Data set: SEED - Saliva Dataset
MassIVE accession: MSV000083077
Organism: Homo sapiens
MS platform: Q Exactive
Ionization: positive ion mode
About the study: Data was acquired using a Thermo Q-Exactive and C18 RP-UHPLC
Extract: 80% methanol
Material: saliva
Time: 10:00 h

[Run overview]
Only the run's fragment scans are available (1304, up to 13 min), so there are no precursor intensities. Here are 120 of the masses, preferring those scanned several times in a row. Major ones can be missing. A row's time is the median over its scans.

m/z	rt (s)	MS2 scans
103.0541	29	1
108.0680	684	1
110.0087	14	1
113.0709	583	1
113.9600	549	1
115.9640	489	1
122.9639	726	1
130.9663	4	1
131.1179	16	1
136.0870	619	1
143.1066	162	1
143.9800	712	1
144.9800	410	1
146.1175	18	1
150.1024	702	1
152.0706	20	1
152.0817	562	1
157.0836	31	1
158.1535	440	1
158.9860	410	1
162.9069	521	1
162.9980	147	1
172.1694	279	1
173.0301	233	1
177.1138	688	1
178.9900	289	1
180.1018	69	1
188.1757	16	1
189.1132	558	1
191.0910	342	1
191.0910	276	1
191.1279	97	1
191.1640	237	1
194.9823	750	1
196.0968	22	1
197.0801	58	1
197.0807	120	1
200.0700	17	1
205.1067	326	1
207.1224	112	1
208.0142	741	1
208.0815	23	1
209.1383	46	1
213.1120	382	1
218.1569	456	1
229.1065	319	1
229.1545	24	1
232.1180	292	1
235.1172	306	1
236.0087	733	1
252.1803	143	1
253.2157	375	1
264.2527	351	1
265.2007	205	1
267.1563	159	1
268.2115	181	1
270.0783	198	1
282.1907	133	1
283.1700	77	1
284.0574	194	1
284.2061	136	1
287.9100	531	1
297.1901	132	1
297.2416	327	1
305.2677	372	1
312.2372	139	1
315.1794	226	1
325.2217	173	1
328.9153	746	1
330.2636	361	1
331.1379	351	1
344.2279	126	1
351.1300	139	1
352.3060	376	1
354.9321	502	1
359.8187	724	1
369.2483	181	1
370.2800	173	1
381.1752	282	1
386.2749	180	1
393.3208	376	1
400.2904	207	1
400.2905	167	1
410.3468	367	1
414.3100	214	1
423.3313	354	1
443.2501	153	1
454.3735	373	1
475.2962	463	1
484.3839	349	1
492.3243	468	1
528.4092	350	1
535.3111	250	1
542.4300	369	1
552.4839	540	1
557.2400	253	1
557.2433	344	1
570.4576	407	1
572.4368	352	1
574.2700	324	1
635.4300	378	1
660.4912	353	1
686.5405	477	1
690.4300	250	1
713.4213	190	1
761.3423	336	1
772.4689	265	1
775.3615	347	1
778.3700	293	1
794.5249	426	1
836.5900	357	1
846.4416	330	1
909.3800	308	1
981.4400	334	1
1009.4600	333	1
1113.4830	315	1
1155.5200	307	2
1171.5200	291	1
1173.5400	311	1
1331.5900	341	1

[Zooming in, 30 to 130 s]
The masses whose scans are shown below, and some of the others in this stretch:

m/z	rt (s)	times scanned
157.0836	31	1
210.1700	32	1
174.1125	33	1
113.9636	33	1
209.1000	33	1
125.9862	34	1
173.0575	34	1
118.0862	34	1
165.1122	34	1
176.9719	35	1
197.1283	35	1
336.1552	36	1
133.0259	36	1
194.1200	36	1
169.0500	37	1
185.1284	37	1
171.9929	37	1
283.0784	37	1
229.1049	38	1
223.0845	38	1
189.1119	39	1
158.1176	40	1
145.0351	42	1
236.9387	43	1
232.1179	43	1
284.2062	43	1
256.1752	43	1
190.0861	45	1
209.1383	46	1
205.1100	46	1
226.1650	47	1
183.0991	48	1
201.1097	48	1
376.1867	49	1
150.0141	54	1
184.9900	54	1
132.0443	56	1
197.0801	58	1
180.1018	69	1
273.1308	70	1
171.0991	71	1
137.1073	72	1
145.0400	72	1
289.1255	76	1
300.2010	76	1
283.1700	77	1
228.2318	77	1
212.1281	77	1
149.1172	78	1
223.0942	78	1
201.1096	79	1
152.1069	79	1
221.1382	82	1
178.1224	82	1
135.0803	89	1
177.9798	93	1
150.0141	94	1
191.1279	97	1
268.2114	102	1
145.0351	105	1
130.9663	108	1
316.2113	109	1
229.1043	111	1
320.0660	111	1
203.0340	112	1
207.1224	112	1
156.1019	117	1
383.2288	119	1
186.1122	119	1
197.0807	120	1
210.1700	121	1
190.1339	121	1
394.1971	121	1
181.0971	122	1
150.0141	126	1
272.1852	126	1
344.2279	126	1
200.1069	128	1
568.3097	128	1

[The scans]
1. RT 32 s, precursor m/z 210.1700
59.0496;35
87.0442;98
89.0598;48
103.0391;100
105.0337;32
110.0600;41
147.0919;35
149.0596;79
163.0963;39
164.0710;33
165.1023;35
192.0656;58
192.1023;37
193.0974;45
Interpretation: Tentative composition C9H24NO4+. This spectrum alone may not be enough to confirm it.

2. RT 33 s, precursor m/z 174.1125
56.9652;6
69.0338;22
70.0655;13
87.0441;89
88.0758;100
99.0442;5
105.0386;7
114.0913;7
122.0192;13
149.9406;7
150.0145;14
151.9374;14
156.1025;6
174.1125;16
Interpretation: Likely formula C8H15NO3 ([M+H]+, ion C8H16NO3+).
Assigned peaks:
69.0338 C4H5O+
70.0655 C4H8N+
87.0441 C4H7O2+ (C4H9NO lost)
88.0758 C4H10NO+ (C4H6O2 lost)
99.0442 C5H7O2+ (C3H9NO lost)
114.0913 C6H12NO+ (C2H4O2 lost)
156.1025 C8H14NO2+ (H2O lost)
174.1125 C8H16NO3+ precursor

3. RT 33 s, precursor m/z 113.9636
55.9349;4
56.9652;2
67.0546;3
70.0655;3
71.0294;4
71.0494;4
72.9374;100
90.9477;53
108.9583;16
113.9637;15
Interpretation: Likely iron adduct ion: FeC2H4NO+.

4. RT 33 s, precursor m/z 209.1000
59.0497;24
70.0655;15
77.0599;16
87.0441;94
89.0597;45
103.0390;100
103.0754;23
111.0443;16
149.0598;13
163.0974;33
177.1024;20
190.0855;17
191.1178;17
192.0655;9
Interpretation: Low-mass fragments fit 103.0390 C4H7O3+, 89.0597 C4H9O2+, 70.0655 C4H8N+, 59.0497 C3H7O+. Possible markers: 89.0597 (polyethylene glycol unit), 70.0655 (proline immonium).

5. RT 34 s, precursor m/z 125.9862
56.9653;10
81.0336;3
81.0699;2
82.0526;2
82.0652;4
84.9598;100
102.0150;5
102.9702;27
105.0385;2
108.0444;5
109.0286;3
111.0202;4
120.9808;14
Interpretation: Likely calcium adduct ion: CaC3H4NO2+.

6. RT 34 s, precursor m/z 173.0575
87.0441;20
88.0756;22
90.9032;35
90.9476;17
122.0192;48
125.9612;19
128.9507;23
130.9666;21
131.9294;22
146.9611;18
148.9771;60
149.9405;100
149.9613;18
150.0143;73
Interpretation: Low-mass fragments fit 87.0441 C4H7O2+.

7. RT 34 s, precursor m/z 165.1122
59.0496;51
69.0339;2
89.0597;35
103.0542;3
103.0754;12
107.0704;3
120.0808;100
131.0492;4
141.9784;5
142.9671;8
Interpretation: Low-mass fragments fit 120.0808 C8H10N+, 103.0754 C5H11O2+, 89.0597 C4H9O2+, 59.0496 C3H7O+. Possible markers: 120.0808 (phenylalanine immonium), 89.0597 (polyethylene glycol unit).

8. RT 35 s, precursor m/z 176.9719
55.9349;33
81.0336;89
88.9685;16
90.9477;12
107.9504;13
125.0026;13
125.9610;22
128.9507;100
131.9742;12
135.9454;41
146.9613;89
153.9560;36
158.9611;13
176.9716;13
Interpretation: Reads as inorganic or metal-containing ion.

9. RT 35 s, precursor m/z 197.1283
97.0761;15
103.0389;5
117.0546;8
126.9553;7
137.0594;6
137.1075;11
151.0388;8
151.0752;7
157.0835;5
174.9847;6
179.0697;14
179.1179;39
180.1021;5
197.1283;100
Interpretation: Likely formula C10H16N2O2 ([M+H]+, ion C10H17N2O2+).
Assigned peaks:
97.0761 C5H9N2+
137.0594 C8H9O2+ (C2H8N2 lost)
137.1075 C8H13N2+ (C2H4O2 lost)
151.0752 C9H11O2+ (CH6N2 lost)
179.1179 C10H15N2O+ (H2O lost)
180.1021 C10H14NO2+ (NH3 lost)
197.1283 C10H17N2O2+ precursor

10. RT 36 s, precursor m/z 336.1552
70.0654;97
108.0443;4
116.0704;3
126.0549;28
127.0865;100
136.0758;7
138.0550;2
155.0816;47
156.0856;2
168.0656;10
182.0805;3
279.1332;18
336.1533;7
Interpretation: Likely Gly-Pro-Tyr, NCC(=O)N1CCCC1C(=O)NC(Cc1ccc(O)cc1)C(=O)O or a close isomer (C16H21N3O5, [M+H]+).
Assigned peaks:
70.0654 C4H8N+
126.0549 C6H8NO2+
127.0865 C6H11N2O+
136.0758 C8H10NO+
155.0816 C7H11N2O2+
168.0656 C8H10NO3+
279.1332 C14H19N2O4+ (C2H3NO lost)
336.1533 C16H22N3O5+ precursor

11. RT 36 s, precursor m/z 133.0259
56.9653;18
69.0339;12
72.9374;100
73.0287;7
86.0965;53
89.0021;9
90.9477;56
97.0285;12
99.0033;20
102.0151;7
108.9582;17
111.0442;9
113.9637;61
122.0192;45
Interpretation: Low-mass fragments fit 97.0285 C5H5O2+, 69.0339 C4H5O+.

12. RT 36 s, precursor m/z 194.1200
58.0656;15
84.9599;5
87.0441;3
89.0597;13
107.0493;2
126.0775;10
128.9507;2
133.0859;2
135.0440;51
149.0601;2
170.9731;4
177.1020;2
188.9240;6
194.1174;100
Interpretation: Likely formula C11H15NO2 ([M+H]+, ion C11H16NO2+).
Structure candidates for C11H15NO2 [M+H]+, most likely first:
Butyl 4-aminobenzoate, CCCCOC(=O)c1ccc(N)cc1: 20%
pentyl pyridine-4-carboxylate, CCCCCOC(=O)c1ccncc1: 4%
other: 76%
Assigned peaks:
58.0656 C3H8N+
87.0441 C4H7O2+
135.0440 C8H7O2+ (C3H9N lost)
194.1174 C11H16NO2+ precursor

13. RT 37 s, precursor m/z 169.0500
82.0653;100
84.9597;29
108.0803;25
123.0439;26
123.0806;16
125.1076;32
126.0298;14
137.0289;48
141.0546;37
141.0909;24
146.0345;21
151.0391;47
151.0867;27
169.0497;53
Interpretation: Likely formula C8H8O4 ([M+H]+, ion C8H9O4+). Much of the strong signal is not assigned to this ion.

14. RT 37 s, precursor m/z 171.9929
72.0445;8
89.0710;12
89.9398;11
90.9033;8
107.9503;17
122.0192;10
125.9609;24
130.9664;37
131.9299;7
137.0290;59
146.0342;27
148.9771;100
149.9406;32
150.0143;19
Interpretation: Reads as inorganic or metal-containing ion.

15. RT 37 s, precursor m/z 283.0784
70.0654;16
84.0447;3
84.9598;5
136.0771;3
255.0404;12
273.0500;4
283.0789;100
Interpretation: Low-mass fragments fit 70.0654 C4H8N+. Possible markers: 70.0654 (proline immonium).

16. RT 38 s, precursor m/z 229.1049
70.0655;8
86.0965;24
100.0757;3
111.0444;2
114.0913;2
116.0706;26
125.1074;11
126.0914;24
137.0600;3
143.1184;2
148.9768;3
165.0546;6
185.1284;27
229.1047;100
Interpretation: Low-mass fragments fit 126.0914 C7H12NO+, 125.1074 C7H13N2+, 100.0757 C5H10NO+, 86.0965 C5H12N+, 70.0655 C4H8N+. Possible markers: 86.0965 (leucine or isoleucine immonium), 70.0655 (proline immonium).

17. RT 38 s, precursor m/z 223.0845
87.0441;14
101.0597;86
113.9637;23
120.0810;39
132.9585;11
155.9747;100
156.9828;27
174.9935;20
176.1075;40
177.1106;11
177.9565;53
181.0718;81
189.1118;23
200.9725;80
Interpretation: Composition C9H16KN2O2+; not identified further. This ion alone may not settle the call. Much of the strong signal is not assigned to this ion.

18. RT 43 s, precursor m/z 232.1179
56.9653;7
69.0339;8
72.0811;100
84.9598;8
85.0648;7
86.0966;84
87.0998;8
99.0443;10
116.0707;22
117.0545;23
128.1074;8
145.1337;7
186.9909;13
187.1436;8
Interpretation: Composition C10H18NO5+; not identified further.
Assigned peaks:
69.0339 C4H5O+
72.0811 C4H10N+
85.0648 C5H9O+
86.0966 C5H12N+
99.0443 C5H7O2+
116.0707 C5H10NO2+
117.0545 C5H9O3+
128.1074 C7H14NO+

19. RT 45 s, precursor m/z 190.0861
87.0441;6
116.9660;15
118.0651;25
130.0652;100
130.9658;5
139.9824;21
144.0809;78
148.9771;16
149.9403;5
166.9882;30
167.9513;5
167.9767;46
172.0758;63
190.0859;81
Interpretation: Likely formula C11H11NO2 ([M+H]+, ion C11H12NO2+). A better scan would help confirm this.
Structure candidates for C11H11NO2 [M+H]+, most likely first:
Indole-3-propionic acid, O=C(O)CCc1c[nH]c2ccccc12: 19%
other: 81%
Assigned peaks:
87.0441 C4H7O2+
118.0651 C8H8N+ (C3H4O2 lost)
130.0652 C9H8N+ (C2H4O2 lost)
144.0809 C10H10N+ (CH2O2 lost)
172.0758 C11H10NO+ (H2O lost)
190.0859 C11H12NO2+ precursor

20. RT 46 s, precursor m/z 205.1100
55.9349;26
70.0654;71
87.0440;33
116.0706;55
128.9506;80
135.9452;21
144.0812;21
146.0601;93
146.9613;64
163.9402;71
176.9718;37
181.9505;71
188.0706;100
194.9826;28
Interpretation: Low-mass fragments fit 144.0812 C10H10N+, 70.0654 C4H8N+. Possible markers: 70.0654 (proline immonium).

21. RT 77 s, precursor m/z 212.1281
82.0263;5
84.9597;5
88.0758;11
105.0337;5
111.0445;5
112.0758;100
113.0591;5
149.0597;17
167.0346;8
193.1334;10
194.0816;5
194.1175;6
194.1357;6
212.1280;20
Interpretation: Composition C11H18NO3+; not identified further.
Assigned peaks:
88.0758 C4H10NO+
105.0337 C7H5O+
111.0445 C6H7O2+
112.0758 C6H10NO+
113.0591 C6H9O2+ (C5H9NO lost)
149.0597 C9H9O2+
194.1175 C11H16NO2+ (H2O lost)
212.1280 C11H18NO3+ precursor

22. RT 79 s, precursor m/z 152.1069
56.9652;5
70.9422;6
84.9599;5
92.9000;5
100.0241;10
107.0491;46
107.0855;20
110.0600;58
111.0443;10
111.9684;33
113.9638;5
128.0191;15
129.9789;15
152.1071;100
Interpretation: Composition C9H14NO+; not identified further.
Structure candidates for C9H13NO [M+H]+, most likely first:
Gepefrine, CC(N)Cc1cccc(O)c1: 10%
4-Hydroxyamphetamine, CC(N)Cc1ccc(O)cc1: 4%
4-(3-aminopropyl)phenol, NCCCc1ccc(O)cc1: 4%
other: 82%
Assigned peaks:
107.0491 C7H7O+ (C2H7N lost)
107.0855 C8H11+ (CH3NO lost)
110.0600 C6H8NO+ (C3H6 lost)
152.1071 C9H14NO+ precursor

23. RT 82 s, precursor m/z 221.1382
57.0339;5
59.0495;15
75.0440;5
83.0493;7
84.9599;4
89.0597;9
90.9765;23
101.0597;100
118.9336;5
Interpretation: Likely formula C10H20O5 ([M+H]+, ion C10H21O5+).
Structure candidates for C10H20O5 [M+H]+, most likely first:
2-[2-(2-methoxyethoxy)ethoxy]ethyl propanoate, CCC(=O)OCCOCCOCCOC: 7%
1-[2-[2-(2-methoxyethoxy)ethoxy]ethoxy]propan-2-one, COCCOCCOCCOCC(C)=O (in silico): 5%
other: 88%
Assigned peaks:
57.0339 C3H5O+
59.0495 C3H7O+
75.0440 C3H7O2+
83.0493 C5H7O+
89.0597 C4H9O2+
101.0597 C5H9O2+

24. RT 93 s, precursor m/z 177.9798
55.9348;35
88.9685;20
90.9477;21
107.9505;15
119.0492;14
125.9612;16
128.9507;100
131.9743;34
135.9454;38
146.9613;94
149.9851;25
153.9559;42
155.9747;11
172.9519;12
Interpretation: Reads as inorganic or metal-containing ion.

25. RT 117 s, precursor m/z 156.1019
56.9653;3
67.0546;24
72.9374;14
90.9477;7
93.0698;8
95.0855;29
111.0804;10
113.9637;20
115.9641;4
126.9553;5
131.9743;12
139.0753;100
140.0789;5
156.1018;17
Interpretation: Composition C8H14NO2+; not identified further. A better scan would help confirm this.
Assigned peaks:
67.0546 C5H7+ (C3H7NO2 lost)
93.0698 C7H9+ (CH5NO2 lost)
95.0855 C7H11+ (CH3NO2 lost)
111.0804 C7H11O+ (CH3NO lost)
139.0753 C8H11O2+ (NH3 lost)
156.1018 C8H14NO2+ precursor

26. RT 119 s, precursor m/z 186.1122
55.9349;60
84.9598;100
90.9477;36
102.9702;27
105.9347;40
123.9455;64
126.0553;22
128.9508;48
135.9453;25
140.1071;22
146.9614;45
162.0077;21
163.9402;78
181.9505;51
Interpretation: Likely formula C9H15NO3 ([M+H]+, ion C9H16NO3+). Much of the strong signal is not assigned to this ion.

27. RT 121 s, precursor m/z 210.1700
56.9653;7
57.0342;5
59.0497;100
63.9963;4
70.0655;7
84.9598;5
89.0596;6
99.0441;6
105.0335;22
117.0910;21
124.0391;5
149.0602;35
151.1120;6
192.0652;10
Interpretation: Likely formula C9H20O4 ([M+NH4]+, ion C9H24NO4+). Class: Organooxygen compounds.
Structure candidates for C9H20O4 [M+NH4]+, most likely first:
2-[2-(2-hydroxypropoxy)propoxy]propan-1-ol, CC(O)COC(C)COC(C)CO: 8%
3-[3-(3-hydroxypropoxy)propoxy]propan-1-ol, OCCCOCCCOCCCO: 8%
other: 84%
Assigned peaks:
57.0342 C3H5O+
59.0497 C3H7O+
89.0596 C4H9O2+
99.0441 C5H7O2+
117.0910 C6H13O2+

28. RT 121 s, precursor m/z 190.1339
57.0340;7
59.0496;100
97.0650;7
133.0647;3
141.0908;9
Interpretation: Unassigned.

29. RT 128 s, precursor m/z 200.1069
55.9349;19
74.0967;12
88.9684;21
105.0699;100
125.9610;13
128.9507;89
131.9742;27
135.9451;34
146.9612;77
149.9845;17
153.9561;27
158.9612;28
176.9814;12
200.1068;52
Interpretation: Tentative composition C13H14NO+. Much of the strong signal is not assigned to this ion.

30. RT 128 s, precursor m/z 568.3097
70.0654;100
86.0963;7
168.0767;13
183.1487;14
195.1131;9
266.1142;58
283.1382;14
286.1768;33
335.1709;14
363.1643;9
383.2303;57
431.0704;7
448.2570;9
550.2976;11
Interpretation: Likely formula C25H41N7O8 ([M+H]+, ion C25H42N7O8+). Class: Polypeptides.
Assigned peaks:
70.0654 C4H8N+
86.0963 C5H12N+
168.0767 C7H10N3O2+
183.1487 C10H19N2O+
195.1131 C10H15N2O2+
283.1382 C11H23O8+
550.2976 C25H40N7O7+ (H2O lost)

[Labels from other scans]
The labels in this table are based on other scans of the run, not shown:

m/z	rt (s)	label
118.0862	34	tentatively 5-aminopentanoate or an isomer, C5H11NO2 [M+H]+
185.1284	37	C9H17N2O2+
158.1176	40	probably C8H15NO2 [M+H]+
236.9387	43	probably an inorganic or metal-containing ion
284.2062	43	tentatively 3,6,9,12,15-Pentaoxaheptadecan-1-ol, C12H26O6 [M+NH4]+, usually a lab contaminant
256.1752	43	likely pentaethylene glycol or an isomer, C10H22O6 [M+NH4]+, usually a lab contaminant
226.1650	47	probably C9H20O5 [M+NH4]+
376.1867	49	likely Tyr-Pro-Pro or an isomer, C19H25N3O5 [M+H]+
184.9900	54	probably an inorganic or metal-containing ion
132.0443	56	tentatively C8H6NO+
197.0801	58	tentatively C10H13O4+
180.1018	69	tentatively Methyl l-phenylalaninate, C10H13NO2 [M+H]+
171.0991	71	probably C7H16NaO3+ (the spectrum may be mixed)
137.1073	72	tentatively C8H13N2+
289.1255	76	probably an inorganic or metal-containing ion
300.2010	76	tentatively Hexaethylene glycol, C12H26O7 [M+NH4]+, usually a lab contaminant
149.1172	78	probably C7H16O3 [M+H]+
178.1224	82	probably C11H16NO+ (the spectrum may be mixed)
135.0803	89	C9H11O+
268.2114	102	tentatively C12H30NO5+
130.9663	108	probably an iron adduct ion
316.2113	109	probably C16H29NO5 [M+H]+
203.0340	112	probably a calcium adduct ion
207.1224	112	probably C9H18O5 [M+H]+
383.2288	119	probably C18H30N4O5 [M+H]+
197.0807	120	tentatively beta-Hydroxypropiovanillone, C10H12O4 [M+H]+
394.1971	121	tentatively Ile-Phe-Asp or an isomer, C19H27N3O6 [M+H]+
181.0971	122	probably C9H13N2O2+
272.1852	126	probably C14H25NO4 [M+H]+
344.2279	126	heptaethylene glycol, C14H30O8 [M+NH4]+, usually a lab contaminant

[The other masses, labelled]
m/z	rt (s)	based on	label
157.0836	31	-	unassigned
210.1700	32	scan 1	tentatively C9H24NO4+
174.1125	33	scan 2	probably C8H15NO3 [M+H]+
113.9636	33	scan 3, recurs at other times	probably an iron adduct ion (perhaps background, or a peak's tail)
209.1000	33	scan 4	unassigned
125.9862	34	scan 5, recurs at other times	probably a calcium adduct ion (perhaps background, or a peak's tail)
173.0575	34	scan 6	unassigned
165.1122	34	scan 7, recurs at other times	unassigned (perhaps background, or a peak's tail)
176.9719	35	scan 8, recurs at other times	probably an inorganic or metal-containing ion (perhaps background, or a peak's tail)
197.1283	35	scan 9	probably C10H16N2O2 [M+H]+
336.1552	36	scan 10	likely Gly-Pro-Tyr or an isomer, C16H21N3O5 [M+H]+
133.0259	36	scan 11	unassigned
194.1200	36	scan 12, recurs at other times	probably C11H15NO2 [M+H]+ (perhaps background, or a peak's tail)
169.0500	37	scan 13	probably C8H8O4 [M+H]+ (the spectrum may be mixed)
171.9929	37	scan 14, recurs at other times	probably an inorganic or metal-containing ion (perhaps background, or a peak's tail)
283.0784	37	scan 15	unassigned
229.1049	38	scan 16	unassigned
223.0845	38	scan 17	probably C9H16KN2O2+ (the spectrum may be mixed)
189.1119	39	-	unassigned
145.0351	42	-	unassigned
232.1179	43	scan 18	C10H18NO5+
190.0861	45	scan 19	probably C11H11NO2 [M+H]+
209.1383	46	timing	probably [M+H]+ of the molecule that gives 226.1650 (C9H20O5)
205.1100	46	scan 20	unassigned
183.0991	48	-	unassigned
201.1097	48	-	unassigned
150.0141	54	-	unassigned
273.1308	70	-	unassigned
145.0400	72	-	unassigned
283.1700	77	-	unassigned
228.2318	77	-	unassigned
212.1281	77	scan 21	C11H18NO3+
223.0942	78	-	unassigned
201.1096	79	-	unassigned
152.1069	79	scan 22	C9H14NO+
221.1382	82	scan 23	probably C10H20O5 [M+H]+
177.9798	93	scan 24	probably an inorganic or metal-containing ion
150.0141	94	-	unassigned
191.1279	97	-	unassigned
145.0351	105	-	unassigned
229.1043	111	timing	probably [M+Na]+ of the molecule that gives 207.1224 (C9H18O5)
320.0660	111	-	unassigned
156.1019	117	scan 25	probably C8H14NO2+
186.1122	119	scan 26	probably C9H15NO3 [M+H]+ (the spectrum may be mixed)
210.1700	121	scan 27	probably C9H20O4 [M+NH4]+
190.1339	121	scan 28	unassigned
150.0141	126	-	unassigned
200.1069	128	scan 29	tentatively C13H14NO+ (the spectrum may be mixed)
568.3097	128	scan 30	probably C25H41N7O8 [M+H]+

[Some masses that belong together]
- At 47 s, 2 masses probably come from one molecule, C9H20O5: 226.1650 [M+NH4]+ and 209.1383 [M+H]+.
- At 112 s, 2 masses probably come from one molecule, C9H18O5: 207.1224 [M+H]+ and 229.1043 [M+Na]+.